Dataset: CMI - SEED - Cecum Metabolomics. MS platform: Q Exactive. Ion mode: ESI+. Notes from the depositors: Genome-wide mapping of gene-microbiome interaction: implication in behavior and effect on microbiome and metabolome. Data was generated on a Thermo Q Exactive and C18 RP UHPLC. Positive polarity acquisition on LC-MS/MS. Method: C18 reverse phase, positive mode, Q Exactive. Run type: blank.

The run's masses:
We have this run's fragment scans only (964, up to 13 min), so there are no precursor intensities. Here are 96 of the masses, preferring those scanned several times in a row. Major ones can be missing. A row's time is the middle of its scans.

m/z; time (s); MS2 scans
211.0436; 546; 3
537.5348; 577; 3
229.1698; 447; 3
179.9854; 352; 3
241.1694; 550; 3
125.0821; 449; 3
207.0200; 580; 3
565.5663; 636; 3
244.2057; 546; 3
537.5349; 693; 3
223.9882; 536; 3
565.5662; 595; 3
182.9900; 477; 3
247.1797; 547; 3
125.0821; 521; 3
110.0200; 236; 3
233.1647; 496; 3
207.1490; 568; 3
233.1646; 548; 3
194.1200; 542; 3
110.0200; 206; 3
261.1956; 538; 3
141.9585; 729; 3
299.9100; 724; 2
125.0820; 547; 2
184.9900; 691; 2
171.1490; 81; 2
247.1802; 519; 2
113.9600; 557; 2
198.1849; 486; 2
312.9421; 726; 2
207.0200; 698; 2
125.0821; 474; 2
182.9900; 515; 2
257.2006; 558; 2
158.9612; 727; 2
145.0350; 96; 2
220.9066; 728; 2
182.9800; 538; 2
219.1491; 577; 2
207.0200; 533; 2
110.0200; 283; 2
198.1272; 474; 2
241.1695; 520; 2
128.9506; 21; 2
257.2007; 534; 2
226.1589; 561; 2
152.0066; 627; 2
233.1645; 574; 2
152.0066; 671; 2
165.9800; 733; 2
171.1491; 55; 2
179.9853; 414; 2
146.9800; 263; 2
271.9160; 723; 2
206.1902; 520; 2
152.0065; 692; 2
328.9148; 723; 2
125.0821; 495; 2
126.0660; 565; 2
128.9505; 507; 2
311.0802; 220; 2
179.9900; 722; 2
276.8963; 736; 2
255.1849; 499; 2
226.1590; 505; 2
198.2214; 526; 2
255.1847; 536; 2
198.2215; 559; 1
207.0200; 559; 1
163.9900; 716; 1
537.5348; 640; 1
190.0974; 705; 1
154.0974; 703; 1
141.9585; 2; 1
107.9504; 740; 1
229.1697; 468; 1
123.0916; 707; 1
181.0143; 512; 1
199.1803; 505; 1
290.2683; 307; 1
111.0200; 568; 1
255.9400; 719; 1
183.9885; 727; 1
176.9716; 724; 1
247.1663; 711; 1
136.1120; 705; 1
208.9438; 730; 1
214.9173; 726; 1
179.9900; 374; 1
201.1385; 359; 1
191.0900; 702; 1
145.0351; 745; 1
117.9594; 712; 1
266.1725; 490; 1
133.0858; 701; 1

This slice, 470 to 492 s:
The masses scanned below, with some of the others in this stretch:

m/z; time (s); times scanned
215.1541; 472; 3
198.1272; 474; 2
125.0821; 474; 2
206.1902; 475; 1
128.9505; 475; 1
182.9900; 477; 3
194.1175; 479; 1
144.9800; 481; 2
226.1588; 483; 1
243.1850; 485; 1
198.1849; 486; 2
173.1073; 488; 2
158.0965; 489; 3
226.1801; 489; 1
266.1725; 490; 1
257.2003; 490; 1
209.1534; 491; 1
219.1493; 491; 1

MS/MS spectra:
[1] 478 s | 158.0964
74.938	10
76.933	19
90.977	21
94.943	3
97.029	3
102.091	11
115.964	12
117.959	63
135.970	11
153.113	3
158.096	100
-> Likely inorganic or metal-containing ion. Estimated probability 0.80.

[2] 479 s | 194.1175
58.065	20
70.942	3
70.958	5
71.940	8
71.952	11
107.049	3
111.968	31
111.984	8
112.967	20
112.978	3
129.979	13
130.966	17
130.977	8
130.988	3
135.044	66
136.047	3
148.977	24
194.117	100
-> Ion C11H16NO2+, likely [M]+ of C11H16NO2; structure open.

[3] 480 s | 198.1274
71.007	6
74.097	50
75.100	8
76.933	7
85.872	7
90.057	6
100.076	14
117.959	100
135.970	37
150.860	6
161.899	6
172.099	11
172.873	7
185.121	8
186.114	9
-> Ion formula C14H16N+; adduct and structure open. This scan alone may not settle the call. Some main peaks are unassigned, so the spectrum may be mixed.

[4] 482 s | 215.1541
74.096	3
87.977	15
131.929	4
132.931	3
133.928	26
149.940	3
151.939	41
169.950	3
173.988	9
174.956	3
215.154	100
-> Likely inorganic or metal-containing ion. Estimated probability 0.80.

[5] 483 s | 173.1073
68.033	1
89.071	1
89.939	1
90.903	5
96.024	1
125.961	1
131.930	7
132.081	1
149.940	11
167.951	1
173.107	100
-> Likely inorganic or metal-containing ion. Estimated probability 0.80.

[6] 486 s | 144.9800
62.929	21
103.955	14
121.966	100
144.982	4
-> Likely inorganic or metal-containing ion. This scan alone may not settle the call. Estimated probability 0.78.

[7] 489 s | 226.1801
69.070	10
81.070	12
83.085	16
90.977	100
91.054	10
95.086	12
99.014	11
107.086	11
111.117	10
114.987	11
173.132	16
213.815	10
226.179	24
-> Tentative composition C13H24NO2+.

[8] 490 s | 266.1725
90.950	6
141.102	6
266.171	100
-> Tentative composition C13H25NNaO3+. This ion alone may not settle the call.

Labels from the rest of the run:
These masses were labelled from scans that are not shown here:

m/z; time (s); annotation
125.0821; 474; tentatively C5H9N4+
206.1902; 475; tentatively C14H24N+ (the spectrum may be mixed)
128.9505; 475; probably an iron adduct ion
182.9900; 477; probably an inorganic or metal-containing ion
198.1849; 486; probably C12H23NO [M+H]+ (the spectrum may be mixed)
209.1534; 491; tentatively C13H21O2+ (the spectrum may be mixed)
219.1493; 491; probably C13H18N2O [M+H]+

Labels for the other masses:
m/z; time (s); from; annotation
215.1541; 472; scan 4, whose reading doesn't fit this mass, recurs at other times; unlabelled (perhaps background, or a peak's tail)
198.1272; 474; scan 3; probably C14H16N+ (the spectrum may be mixed)
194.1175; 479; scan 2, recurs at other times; probably C11H16NO2 [M]+ (perhaps background, or a peak's tail)
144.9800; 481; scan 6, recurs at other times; probably an inorganic or metal-containing ion (perhaps background, or a peak's tail)
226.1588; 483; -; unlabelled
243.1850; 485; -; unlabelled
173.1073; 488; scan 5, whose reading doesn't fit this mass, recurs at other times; unlabelled (perhaps background, or a peak's tail)
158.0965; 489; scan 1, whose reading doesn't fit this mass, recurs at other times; unlabelled (perhaps background, or a peak's tail)
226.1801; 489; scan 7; tentatively C13H24NO2+
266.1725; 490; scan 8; tentatively C13H25NNaO3+
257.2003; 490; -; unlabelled